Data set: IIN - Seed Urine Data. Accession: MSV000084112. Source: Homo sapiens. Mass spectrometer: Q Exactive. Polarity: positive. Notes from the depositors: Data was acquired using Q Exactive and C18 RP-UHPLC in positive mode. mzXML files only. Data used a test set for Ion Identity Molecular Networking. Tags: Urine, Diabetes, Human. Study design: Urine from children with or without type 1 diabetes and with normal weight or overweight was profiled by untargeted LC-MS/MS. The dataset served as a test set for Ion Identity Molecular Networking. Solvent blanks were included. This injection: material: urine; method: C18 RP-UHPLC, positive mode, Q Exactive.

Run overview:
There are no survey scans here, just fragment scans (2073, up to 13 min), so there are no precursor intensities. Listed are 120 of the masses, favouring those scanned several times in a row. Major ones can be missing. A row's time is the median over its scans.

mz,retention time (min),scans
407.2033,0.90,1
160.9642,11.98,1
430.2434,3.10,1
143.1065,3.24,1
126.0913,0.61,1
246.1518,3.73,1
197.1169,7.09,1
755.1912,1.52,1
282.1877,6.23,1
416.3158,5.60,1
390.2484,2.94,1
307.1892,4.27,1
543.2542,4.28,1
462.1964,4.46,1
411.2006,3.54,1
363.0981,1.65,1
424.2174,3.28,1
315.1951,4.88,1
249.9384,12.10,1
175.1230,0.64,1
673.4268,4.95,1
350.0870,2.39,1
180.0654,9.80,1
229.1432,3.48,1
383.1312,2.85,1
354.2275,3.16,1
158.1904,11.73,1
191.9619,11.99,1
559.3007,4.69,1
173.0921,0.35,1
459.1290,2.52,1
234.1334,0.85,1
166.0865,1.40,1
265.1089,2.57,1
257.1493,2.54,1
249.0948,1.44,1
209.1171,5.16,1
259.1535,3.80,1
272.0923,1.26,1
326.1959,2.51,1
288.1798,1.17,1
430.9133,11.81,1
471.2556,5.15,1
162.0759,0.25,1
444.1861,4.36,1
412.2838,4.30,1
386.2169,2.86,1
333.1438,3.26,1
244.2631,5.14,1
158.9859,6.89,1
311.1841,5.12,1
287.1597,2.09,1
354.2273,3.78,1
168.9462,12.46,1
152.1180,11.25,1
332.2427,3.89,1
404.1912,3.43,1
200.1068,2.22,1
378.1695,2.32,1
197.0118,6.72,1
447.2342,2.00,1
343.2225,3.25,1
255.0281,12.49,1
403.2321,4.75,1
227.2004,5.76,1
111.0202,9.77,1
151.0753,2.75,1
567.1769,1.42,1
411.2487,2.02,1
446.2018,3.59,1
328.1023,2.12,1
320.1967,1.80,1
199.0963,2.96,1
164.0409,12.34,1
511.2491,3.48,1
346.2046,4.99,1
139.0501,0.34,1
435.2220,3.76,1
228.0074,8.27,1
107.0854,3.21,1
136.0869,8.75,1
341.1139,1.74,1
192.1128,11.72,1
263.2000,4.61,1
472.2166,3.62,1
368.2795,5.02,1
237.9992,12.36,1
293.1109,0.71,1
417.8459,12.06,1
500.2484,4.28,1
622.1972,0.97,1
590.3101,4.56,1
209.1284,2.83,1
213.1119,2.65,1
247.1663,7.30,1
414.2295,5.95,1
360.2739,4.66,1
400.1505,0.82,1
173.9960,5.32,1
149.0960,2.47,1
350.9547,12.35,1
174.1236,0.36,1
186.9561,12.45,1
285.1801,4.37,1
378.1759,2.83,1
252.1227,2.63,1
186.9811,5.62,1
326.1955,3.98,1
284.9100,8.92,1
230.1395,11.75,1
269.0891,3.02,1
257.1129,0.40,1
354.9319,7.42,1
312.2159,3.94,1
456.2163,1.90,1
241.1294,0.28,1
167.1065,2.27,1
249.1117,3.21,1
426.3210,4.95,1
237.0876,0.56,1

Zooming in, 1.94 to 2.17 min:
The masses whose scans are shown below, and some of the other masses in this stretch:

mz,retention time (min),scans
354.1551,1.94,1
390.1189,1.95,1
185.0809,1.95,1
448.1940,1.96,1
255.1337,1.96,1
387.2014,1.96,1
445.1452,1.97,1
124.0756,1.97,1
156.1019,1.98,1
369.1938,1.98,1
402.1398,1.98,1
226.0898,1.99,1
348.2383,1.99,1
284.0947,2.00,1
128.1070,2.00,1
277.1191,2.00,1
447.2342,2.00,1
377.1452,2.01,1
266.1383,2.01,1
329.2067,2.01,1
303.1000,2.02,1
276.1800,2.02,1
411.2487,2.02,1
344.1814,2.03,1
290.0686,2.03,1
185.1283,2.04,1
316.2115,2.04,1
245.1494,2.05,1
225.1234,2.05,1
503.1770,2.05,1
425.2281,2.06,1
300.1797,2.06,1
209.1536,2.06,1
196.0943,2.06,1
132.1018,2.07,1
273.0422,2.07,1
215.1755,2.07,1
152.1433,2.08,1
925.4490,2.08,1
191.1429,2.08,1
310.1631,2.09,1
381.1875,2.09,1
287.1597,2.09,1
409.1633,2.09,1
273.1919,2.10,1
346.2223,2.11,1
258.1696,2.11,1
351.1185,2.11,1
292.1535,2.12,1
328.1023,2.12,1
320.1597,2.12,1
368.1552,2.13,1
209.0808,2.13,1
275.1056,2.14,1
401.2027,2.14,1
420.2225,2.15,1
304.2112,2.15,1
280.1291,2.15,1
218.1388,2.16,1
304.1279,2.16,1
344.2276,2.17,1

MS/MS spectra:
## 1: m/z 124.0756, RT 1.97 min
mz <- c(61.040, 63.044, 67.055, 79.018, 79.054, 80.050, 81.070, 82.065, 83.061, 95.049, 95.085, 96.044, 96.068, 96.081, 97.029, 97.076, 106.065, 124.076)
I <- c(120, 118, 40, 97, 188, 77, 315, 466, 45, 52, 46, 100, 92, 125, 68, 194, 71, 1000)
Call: Ion formula C7H10NO+; adduct and structure open. Estimated probability 0.98.
Fragment ions: 67.055: C5H7+; 79.018: C5H3O+; 79.054: C6H7+; 80.050: C5H6N+; 81.070: C6H9+; 82.065: C5H8N+; 95.049: C6H7O+; 96.044: C5H6NO+; 96.081: C6H10N+; 106.065: C7H8N+; 124.076: precursor

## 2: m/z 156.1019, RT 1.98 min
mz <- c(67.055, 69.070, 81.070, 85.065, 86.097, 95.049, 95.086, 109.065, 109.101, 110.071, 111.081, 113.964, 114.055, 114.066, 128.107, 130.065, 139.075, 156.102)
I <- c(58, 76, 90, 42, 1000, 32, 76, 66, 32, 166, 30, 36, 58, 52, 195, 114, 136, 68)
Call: Ion formula C8H14NO2+; adduct and structure open. Estimated probability 1.00.
Structure candidates, most likely first: N-Acetyl-allo-isoleucine, CCC(C)C(NC(C)=O)C(=O)O as [M+H-H2O]+ (12%); 4-butyl-2-methyl-4H-1,3-oxazol-5-one, CCCCC1N=C(C)OC1=O as [M+H]+ (7%); N-acetyl-l-leucine, CC(=O)NC(CC(C)C)C(=O)O as [M+H-H2O]+ (6%); 4-[(2S)-butan-2-yl]-2-methyl-4H-1,3-oxazol-5-one, CCC(C)C1N=C(C)OC1=O as [M+H]+ (5%); 2-methyl-4-(2-methylpropyl)-4H-1,3-oxazol-5-one, CC1=NC(CC(C)C)C(=O)O1 as [M+H]+ (4%); something else (66%)
Fragment ions: 67.055: C5H7+; 69.070: C5H9+; 81.070: C6H9+; 85.065: C5H9O+; 86.097: C5H12N+; 95.086: C7H11+; 109.065: C7H9O+; 114.055: C5H8NO2+; 128.107: C7H14NO+; 139.075: C8H11O2+; 156.102: precursor

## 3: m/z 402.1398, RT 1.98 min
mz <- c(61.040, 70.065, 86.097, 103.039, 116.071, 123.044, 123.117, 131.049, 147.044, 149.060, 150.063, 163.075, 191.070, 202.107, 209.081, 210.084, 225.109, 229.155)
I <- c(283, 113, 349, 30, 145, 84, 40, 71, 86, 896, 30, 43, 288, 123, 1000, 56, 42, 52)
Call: Ion formula C17H24NO10+; adduct and structure open. Estimated probability 0.99.
Fragment ions: 123.044: C7H7O2+; 123.117: C9H15+; 131.049: C9H7O+; 147.044: C9H7O2+; 149.060: C9H9O2+; 163.075: C10H11O2+; 191.070: C11H11O3+; 202.107: C9H16NO4+; 209.081: C11H13O4+

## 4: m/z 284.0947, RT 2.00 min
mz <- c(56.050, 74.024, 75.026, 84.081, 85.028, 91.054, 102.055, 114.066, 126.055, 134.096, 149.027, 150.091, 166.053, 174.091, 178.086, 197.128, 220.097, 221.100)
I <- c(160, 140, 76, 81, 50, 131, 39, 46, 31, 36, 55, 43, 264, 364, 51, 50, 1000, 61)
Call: Likely formula C13H17NO4S ([M+H]+, ion C13H18NO4S+). Estimated probability 0.98. Likely class: Carboxylic acids and derivatives.
Structure candidates for C13H17NO4S [M+H]+, most likely first: 4-methylsulfinyl-2-[(2-phenylacetyl)amino]butanoic acid, CS(=O)CCC(NC(=O)Cc1ccccc1)C(=O)O (in silico) (22%); something else (78%)
Fragment ions: 56.050: C3H6N+; 74.024: C2H4NO2+; 75.026: C3H7S+; 84.081: C5H10N+; 85.028: C4H5O2+; 91.054: C7H7+; 149.027: C5H9O3S+; 150.091: C9H12NO+; 166.053: C5H12NO3S+; 174.091: C11H12NO+; 178.086: C10H12NO2+; 220.097: C12H14NO3+

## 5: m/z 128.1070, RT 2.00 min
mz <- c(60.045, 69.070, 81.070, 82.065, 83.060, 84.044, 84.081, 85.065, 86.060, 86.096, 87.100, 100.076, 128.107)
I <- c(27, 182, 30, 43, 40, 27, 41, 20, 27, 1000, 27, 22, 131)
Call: Ion formula C7H14NO+; adduct and structure open. Estimated probability 1.00.
Structure candidates, most likely first: 3-Amino-5-methylhexanoic acid, CC(C)CC(N)CC(=O)O as [M+H-H2O]+ (24%); 4-butylazetidin-2-one, CCCCC1CC(=O)N1 as [M+H]+ (5%); 3-Amino-4-methylhexanoic acid, CCC(C)C(N)CC(=O)O as [M+H-H2O]+ (4%); 4-(2-methylpropyl)azetidin-2-one, CC(C)CC1CC(=O)N1 as [M+H]+ (3%); something else (64%)
Fragment ions: 69.070: C5H9+; 82.065: C5H8N+; 84.081: C5H10N+; 86.096: C5H12N+; 128.107: precursor

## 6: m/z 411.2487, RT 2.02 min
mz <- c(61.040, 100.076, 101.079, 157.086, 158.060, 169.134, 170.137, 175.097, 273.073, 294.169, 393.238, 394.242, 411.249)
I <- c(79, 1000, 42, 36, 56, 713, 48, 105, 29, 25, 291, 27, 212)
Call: Best ion formula, uncertain: C21H35N2O6+. Estimated probability 0.53.
Fragment ions: 100.076: C5H10NO+; 158.060: C10H8NO+; 169.134: C9H17N2O+; 175.097: C8H15O4+; 393.238: C21H33N2O5+; 411.249: precursor

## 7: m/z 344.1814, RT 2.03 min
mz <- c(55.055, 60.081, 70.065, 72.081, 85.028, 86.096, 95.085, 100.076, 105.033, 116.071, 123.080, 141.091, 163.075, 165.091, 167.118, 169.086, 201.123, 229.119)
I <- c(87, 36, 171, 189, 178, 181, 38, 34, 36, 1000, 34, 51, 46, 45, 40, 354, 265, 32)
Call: Likely formula C15H25N3O6 ([M+H]+, ion C15H26N3O6+). Estimated probability 0.99. Likely class: Carboxylic acids and derivatives.
Fragment ions: 55.055: C4H7+; 70.065: C4H8N+; 72.081: C4H10N+; 85.028: C4H5O2+; 86.096: C5H12N+; 116.071: C5H10NO2+; 141.091: C8H13O2+; 163.075: C10H11O2+; 165.091: C10H13O2+; 169.086: C9H13O3+; 201.123: C9H17N2O3+

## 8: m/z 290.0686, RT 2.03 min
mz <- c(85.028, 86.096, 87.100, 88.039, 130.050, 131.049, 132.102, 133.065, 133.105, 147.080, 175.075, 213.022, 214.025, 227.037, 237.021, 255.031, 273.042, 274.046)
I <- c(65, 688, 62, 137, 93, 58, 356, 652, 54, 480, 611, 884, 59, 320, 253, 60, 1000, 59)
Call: Ion formula C11H16NO6S+; adduct and structure open. Estimated probability 0.97.
Fragment ions: 85.028: C4H5O2+; 131.049: C9H7O+; 133.065: C9H9O+; 147.080: C10H11O+; 213.022: C9H9O4S+; 227.037: C10H11O4S+; 237.021: C11H9O4S+; 255.031: C11H11O5S+; 273.042: C11H13O6S+

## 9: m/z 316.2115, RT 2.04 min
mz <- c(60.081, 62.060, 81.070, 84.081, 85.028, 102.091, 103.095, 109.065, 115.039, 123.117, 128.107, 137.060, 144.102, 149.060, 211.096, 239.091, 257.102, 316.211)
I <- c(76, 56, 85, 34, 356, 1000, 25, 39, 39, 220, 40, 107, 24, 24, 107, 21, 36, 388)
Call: Likely formula C16H29NO5 ([M+H]+, ion C16H30NO5+). Estimated probability 0.84.
Structure candidates for C16H29NO5 [M+H]+, most likely first: CC1(C)CC(OC(=O)CCCC(=O)O)CC(C)(C)N1CCO (in silico) (5%); COC(=O)CCC(=O)OCCN1C(C)(C)CC(O)CC1(C)C (3%); COC(=O)CCC(=O)OC1CC(C)(C)N(CCO)C(C)(C)C1 (in silico) (3%); something else (89%)
Fragment ions: 60.081: C3H10N+; 62.060: C2H8NO+; 81.070: C6H9+; 85.028: C4H5O2+; 102.091: C5H12NO+; 123.117: C9H15+; 128.107: C7H14NO+; 137.060: C8H9O2+; 316.211: precursor

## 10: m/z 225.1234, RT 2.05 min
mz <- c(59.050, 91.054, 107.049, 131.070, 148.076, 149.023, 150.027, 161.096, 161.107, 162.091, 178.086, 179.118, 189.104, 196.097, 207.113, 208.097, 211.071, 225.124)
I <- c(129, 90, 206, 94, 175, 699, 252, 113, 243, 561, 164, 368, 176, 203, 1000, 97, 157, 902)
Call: Likely formula C11H16N2O3 ([M+H]+, ion C11H17N2O3+). Estimated probability 0.74.
Fragment ions: 59.050: C3H7O+; 91.054: C7H7+; 107.049: C7H7O+; 131.070: C6H11O3+; 148.076: C9H10NO+; 161.107: C10H13N2+; 162.091: C10H12NO+; 178.086: C10H12NO2+; 179.118: C10H15N2O+; 196.097: C10H14NO3+; 207.113: C11H15N2O2+; 208.097: C11H14NO3+; 225.124: precursor

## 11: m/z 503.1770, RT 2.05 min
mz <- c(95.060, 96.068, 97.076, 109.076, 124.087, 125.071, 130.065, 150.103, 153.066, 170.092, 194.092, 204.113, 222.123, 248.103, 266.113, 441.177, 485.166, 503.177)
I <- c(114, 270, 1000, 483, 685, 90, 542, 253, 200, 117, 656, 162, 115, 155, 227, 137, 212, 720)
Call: Mass differences fit H2O to 485.166. Small ions: 170.092 C7H12N3O2+, 153.066 C7H9N2O2+, 150.103 C8H12N3+, 130.065 C9H8N+, 125.071 C6H9N2O+, 124.087 C6H10N3+, 109.076 C6H9N2+, 97.076 C5H9N2+, 95.060 C5H7N2+. Possible markers: 130.065 (indole methylene). Tentative formulas, best first: C23H27N4O9+, score 0.36. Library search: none.

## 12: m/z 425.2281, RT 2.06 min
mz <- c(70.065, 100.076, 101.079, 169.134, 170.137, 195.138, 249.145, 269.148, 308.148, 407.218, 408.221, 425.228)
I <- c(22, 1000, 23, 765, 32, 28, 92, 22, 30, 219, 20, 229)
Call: Formula only (level 4): C21H32N2O7, [M+H]+.
Fragment ions: 100.076: C5H10NO+; 169.134: C9H17N2O+; 249.145: C10H21N2O5+; 407.218: C21H31N2O6+; 425.228: precursor

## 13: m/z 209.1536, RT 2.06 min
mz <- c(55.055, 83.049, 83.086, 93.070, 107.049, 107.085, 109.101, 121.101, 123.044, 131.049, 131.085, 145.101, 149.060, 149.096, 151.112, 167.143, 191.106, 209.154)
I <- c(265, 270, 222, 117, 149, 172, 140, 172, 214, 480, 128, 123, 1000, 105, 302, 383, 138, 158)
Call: Best ion formula, uncertain: C13H21O2+. Estimated probability 0.88.
Structure candidates for C13H20O2 [M+H]+, most likely first: CC(=O)C=CC12OC1(C)CCCC2(C)C (33%); hydroxy-beta-ionone, CC(=O)C=CC1=C(C)CC(O)CC1(C)C (5%); something else (62%)
Fragment ions: 55.055: C4H7+; 83.049: C5H7O+; 83.086: C6H11+; 93.070: C7H9+; 107.049: C7H7O+; 107.085: C8H11+; 109.101: C8H13+; 121.101: C9H13+; 123.044: C7H7O2+; 131.085: C10H11+; 145.101: C11H13+; 149.096: C10H13O+; 151.112: C10H15O+; 167.143: C11H19O+; 209.154: precursor

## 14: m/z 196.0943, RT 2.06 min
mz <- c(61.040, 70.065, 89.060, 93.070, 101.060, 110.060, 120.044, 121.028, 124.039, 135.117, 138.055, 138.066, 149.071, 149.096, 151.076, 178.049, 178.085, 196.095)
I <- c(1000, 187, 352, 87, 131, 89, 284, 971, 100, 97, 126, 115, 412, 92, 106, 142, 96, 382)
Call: Best ion formula, uncertain: C8H15NNaO3+. This ion alone may not settle the call.

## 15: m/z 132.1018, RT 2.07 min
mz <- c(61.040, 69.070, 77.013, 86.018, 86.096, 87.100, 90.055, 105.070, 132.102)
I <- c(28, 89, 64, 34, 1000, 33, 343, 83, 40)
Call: Likely formula C6H13NO2 ([M+H]+, ion C6H14NO2+). Estimated probability 0.95. Likely class: Carboxylic acids and derivatives.
Structure candidates for C6H13NO2 [M+H]+, most likely first: Leucine, CC(C)CC(N)C(=O)O (27%); Isoleucine, CCC(C)C(N)C(=O)O (6%); something else (67%)
Fragment ions: 69.070: C5H9+; 86.096: C5H12N+; 90.055: C3H8NO2+; 132.102: precursor

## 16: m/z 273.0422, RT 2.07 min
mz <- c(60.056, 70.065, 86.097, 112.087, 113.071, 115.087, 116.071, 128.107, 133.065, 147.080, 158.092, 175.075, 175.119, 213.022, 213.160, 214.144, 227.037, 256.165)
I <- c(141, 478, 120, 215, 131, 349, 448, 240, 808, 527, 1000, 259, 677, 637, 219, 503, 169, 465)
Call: Mass differences fit CH2O2 to 227.037, C2H4O2 to 213.022. Small ions: 70.065 C4H8N+. Possible markers: 70.065 (proline immonium). No confident formula. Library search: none.

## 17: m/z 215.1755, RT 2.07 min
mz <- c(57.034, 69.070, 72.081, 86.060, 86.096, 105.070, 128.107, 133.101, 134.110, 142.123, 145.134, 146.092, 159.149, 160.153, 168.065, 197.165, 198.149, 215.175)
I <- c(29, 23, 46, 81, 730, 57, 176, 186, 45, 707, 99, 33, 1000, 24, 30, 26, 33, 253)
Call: [M+H]+ of C11H22N2O2, probably N-[5-(propanoylamino)pentyl]propanamide, CCC(=O)NCCCCCNC(=O)CC. Estimated probability 0.73. Likely class: Carboxylic acids and derivatives.
Structure candidates for C11H22N2O2 [M+H]+, most likely first: N-[5-(propanoylamino)pentyl]propanamide, CCC(=O)NCCCCCNC(=O)CC (73%); something else (27%)
Fragment ions: 72.081: C4H10N+; 86.060: C4H8NO+ (*CNC(=O)CC); 86.096: C5H12N+; 105.070: C8H9+; 128.107: C7H14NO+ (*CCCCNC(=O)CC); 133.101: C10H13+; 142.123: C8H16NO+ (*CCCCCNC(=O)CC); 145.134: C7H17N2O+; 159.149: C8H19N2O+ (*NCCCCCNC(=O)CC); 215.175: precursor

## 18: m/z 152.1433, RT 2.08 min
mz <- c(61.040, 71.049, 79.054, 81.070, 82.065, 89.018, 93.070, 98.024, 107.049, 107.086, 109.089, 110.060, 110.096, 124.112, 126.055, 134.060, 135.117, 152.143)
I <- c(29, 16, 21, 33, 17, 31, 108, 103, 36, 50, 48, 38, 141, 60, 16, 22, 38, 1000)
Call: Likely formula C10H17N ([M+H]+, ion C10H18N+). Estimated probability 0.79.
Fragment ions: 79.054: C6H7+; 81.070: C6H9+; 82.065: C5H8N+; 93.070: C7H9+; 107.086: C8H11+; 110.096: C7H12N+; 124.112: C8H14N+; 135.117: C10H15+; 152.143: precursor

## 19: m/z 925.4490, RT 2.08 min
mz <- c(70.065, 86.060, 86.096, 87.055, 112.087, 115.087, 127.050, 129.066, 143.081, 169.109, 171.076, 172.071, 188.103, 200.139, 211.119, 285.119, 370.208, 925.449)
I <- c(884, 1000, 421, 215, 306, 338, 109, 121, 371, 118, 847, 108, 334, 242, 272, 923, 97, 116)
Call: Small ions: 172.071 C6H10N3O3+, 171.076 C7H11N2O3+, 143.081 C6H11N2O2+, 129.066 C5H9N2O2+, 127.050 C5H7N2O2+, 115.087 C5H11N2O+, 112.087 C5H10N3+, 87.055 C3H7N2O+, 86.096 C5H12N+, 86.060 C4H8NO+, 70.065 C4H8N+. Possible markers: 86.096 (leucine or isoleucine immonium), 70.065 (proline immonium). No confident formula. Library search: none.

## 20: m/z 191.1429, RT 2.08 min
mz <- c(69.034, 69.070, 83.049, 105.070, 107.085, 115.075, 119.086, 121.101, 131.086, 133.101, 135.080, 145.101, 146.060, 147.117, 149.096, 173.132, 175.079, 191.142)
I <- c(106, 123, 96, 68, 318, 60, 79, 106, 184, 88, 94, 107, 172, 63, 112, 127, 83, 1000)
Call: Ion formula C13H19O+; adduct and structure open. Estimated probability 1.00.
Fragment ions: 69.034: C4H5O+; 69.070: C5H9+; 83.049: C5H7O+; 105.070: C8H9+; 107.085: C8H11+; 119.086: C9H11+; 121.101: C9H13+; 131.086: C10H11+; 133.101: C10H13+; 135.080: C9H11O+; 145.101: C11H13+; 147.117: C11H15+; 149.096: C10H13O+; 173.132: C13H17+; 191.142: precursor

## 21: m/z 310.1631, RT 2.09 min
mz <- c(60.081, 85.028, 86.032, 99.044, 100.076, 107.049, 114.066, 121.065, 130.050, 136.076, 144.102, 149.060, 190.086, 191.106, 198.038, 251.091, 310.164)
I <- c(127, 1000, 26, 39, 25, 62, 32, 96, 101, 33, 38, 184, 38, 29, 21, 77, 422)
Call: Ion formula C16H24NO5+; adduct and structure open. Estimated probability 0.94.
Fragment ions: 60.081: C3H10N+; 85.028: C4H5O2+; 107.049: C7H7O+; 121.065: C8H9O+; 130.050: C5H8NO3+; 149.060: C9H9O2+; 251.091: C13H15O5+; 310.164: precursor

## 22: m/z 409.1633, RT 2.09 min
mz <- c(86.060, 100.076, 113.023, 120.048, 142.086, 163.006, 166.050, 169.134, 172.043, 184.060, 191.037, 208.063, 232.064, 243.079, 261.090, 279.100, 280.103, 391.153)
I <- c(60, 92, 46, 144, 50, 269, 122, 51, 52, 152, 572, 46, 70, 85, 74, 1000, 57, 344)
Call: Likely formula C16H28N2O8S ([M+H]+, ion C16H29N2O8S+). Estimated probability 0.95.
Fragment ions: 86.060: C4H8NO+; 100.076: C5H10NO+; 113.023: C5H5O3+; 120.048: C4H10NOS+; 142.086: C7H12NO2+; 163.006: C5H7O4S+; 166.050: C8H8NO3+; 169.134: C9H17N2O+; 172.043: C7H10NO2S+; 184.060: C8H10NO4+; 191.037: C7H11O4S+; 208.063: C7H14NO4S+; 232.064: C9H14NO4S+; 243.079: C10H15N2O3S+; 261.090: C10H17N2O4S+; 279.100: C10H19N2O5S+; 391.153: C16H27N2O7S+

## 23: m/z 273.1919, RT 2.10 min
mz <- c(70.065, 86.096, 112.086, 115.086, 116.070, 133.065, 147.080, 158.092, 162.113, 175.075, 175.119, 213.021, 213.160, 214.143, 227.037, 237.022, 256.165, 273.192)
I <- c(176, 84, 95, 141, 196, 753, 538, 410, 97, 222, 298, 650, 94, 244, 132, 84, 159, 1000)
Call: Likely formula C12H24N4O3 ([M+H]+, ion C12H25N4O3+). Estimated probability 0.95. Likely class: Carboxylic acids and derivatives.
Structure candidates for C12H24N4O3 [M+H]+, most likely first: Arg-C6:0, CCCCCC(=O)NC(CCCNC(=N)N)C(=O)O (in silico) (13%); something else (87%)
Fragment ions: 70.065: C4H8N+; 86.096: C5H12N+; 112.086: C5H10N3+; 115.086: C5H11N2O+; 116.070: C5H10NO2+; 133.065: C9H9O+; 147.080: C10H11O+; 158.092: C6H12N3O2+; 162.113: C7H16NO3+; 175.119: C6H15N4O2+; 213.160: C11H21N2O2+; 214.143: C11H20NO3+; 256.165: C12H22N3O3+; 273.192: precursor

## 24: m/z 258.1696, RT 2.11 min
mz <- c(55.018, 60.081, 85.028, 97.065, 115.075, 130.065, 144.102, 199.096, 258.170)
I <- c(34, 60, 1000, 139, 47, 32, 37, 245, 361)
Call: [M+H]+ of CAR 6:1, C13H23NO4 (rule-based lipid annotation).
Fragment ions: 60.081: C3H10N+; 85.028: C4H5O2+; 97.065: C6H9O+; 115.075: C6H11O2+; 199.096: C10H15O4+; 258.170: precursor

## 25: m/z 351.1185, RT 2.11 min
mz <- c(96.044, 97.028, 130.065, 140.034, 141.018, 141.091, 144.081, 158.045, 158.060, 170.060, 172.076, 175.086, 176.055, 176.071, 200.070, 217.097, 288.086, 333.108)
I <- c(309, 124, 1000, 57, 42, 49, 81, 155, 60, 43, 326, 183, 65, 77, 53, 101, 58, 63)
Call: Likely formula C16H18N2O7 ([M+H]+, ion C16H19N2O7+). Estimated probability 0.98.
Fragment ions: 96.044: C5H6NO+; 97.028: C5H5O2+; 130.065: C9H8N+; 140.034: C6H6NO3+; 141.018: C6H5O4+; 141.091: C8H13O2+; 144.081: C10H10N+; 158.045: C6H8NO4+; 158.060: C10H8NO+; 170.060: C11H8NO+; 172.076: C11H10NO+; 175.086: C10H11N2O+; 176.055: C6H10NO5+; 176.071: C10H10NO2+; 200.070: C12H10NO2+; 217.097: C12H13N2O2+; 288.086: C15H14NO5+; 333.108: C16H17N2O6+

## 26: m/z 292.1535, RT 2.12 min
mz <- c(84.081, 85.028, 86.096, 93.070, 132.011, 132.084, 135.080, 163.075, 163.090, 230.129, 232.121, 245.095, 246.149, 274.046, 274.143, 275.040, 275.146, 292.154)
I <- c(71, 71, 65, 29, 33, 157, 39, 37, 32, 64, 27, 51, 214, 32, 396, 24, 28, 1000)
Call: Ion formula C16H22NO4+; adduct and structure open. Estimated probability 0.98.
Fragment ions: 84.081: C5H10N+; 85.028: C4H5O2+; 86.096: C5H12N+; 93.070: C7H9+; 135.080: C9H11O+; 163.075: C10H11O2+; 246.149: C15H20NO2+; 274.143: C16H20NO3+; 292.154: precursor

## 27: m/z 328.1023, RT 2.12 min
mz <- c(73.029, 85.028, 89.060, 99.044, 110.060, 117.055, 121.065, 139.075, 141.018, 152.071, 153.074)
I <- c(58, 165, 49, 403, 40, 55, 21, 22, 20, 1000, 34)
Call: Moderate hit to Acetaminophen glucuronide, C1(Oc2ccc(NC(C)=O)cc2)OC(C(=O)O)C(O)C(O)C1O; C14H17NO8 as [M+H]+. The formula is firmer than the structure. Class: Organic oxygen compounds > Organooxygen compounds.
Fragment ions: 73.029: C3H5O2+; 85.028: C4H5O2+; 110.060: C6H8NO+; 141.018: C6H5O4+; 152.071: C8H10NO2+

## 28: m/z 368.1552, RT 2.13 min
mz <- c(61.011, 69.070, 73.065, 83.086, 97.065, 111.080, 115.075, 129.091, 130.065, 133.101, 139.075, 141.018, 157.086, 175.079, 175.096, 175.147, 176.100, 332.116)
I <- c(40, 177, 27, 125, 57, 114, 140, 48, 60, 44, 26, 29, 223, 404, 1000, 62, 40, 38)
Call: Likely formula C14H22O10 ([M+NH4]+, ion C14H26NO10+). Estimated probability 0.94.
Structure candidates for C14H22O10 [M+NH4]+, most likely first: O=C(O)CCCCCCC(=O)OC1OC(C(=O)O)C(O)C(O)C1O (in silico) (16%); something else (84%)
Fragment ions: 69.070: C5H9+; 83.086: C6H11+; 97.065: C6H9O+; 111.080: C7H11O+; 115.075: C6H11O2+; 129.091: C7H13O2+; 133.101: C10H13+; 157.086: C8H13O3+; 175.096: C8H15O4+; 175.147: C13H19+

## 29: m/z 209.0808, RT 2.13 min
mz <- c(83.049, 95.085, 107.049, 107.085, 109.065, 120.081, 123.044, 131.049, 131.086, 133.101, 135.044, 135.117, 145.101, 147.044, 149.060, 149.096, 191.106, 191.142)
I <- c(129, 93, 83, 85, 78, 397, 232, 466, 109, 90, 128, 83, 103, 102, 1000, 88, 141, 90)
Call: Mass differences fit C2H4O2 to 149.060. Small ions: 149.096 C10H13O+, 133.101 C10H13+, 131.086 C10H11+, 123.044 C7H7O2+, 109.065 C7H9O+, 107.085 C8H11+, 107.049 C7H7O+, 95.085 C7H11+, 83.049 C5H7O+. No confident formula. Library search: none.

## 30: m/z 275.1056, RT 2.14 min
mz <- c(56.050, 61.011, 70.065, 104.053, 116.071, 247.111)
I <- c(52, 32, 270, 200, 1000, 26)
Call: Likely formula C11H18N2O4S ([M+H]+, ion C11H19N2O4S+). Estimated probability 1.00. Likely class: Carboxylic acids and derivatives.
Structure candidates for C11H18N2O4S [M+H]+, most likely first: CSCCC(NC=O)C(=O)N1CCCC1C(=O)O (in silico) (23%); something else (77%)
Fragment ions: 56.050: C3H6N+; 70.065: C4H8N+; 104.053: C4H10NS+; 116.071: C5H10NO2+

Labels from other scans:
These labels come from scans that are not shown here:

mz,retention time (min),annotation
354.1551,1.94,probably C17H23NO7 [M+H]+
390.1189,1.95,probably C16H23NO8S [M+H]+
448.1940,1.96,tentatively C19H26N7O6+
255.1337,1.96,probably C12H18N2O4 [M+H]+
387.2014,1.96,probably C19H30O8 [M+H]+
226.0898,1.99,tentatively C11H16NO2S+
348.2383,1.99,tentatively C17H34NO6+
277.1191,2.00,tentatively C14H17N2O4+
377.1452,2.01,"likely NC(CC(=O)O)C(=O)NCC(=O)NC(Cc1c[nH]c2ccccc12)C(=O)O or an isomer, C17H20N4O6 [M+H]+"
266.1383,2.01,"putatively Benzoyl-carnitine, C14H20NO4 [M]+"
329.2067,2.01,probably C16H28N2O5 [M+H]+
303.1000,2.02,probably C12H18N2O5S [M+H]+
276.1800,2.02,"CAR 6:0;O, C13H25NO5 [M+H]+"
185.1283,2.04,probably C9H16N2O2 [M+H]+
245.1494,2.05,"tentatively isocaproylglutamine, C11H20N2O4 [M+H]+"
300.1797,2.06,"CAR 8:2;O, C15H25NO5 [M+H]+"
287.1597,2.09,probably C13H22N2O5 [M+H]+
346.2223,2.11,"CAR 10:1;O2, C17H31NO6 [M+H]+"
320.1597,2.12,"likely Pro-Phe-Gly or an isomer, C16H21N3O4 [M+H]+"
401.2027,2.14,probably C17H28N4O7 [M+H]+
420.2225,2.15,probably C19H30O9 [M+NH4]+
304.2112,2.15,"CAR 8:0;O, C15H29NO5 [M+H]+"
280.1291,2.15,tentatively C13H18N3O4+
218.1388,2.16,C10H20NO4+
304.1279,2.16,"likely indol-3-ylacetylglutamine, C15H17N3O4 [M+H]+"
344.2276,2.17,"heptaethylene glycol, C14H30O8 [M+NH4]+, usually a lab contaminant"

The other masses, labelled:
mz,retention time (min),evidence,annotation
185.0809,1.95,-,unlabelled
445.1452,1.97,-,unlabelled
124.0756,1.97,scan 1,C7H10NO+
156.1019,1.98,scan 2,C8H14NO2+
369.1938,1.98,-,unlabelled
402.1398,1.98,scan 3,C17H24NO10+
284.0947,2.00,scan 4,probably C13H17NO4S [M+H]+
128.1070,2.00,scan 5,C7H14NO+
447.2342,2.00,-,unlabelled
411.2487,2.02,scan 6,tentatively C21H35N2O6+
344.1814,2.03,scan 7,probably C15H25N3O6 [M+H]+
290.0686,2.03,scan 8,C11H16NO6S+
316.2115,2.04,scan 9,probably C16H29NO5 [M+H]+
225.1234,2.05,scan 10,probably C11H16N2O3 [M+H]+
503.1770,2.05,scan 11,unlabelled
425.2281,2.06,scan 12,probably C21H32N2O7 [M+H]+
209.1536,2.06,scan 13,tentatively C13H21O2+
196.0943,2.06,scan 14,tentatively C8H15NNaO3+
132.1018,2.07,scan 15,probably C6H13NO2 [M+H]+
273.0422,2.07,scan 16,unlabelled
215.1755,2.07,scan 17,"likely N-[5-(propanoylamino)pentyl]propanamide, C11H22N2O2 [M+H]+, usually a lab contaminant"
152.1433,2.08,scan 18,probably C10H17N [M+H]+
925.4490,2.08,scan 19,unlabelled
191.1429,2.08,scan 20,C13H19O+
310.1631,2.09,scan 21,C16H24NO5+
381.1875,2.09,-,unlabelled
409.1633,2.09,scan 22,probably C16H28N2O8S [M+H]+
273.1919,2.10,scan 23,probably C12H24N4O3 [M+H]+
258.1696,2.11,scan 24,"CAR 6:1, C13H23NO4 [M+H]+"
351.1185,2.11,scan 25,probably C16H18N2O7 [M+H]+
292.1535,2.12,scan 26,C16H22NO4+
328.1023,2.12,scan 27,"tentatively Acetaminophen glucuronide or an isomer, C14H17NO8 [M+H]+"
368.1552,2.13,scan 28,probably C14H22O10 [M+NH4]+
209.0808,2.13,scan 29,unlabelled
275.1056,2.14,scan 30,probably C11H18N2O4S [M+H]+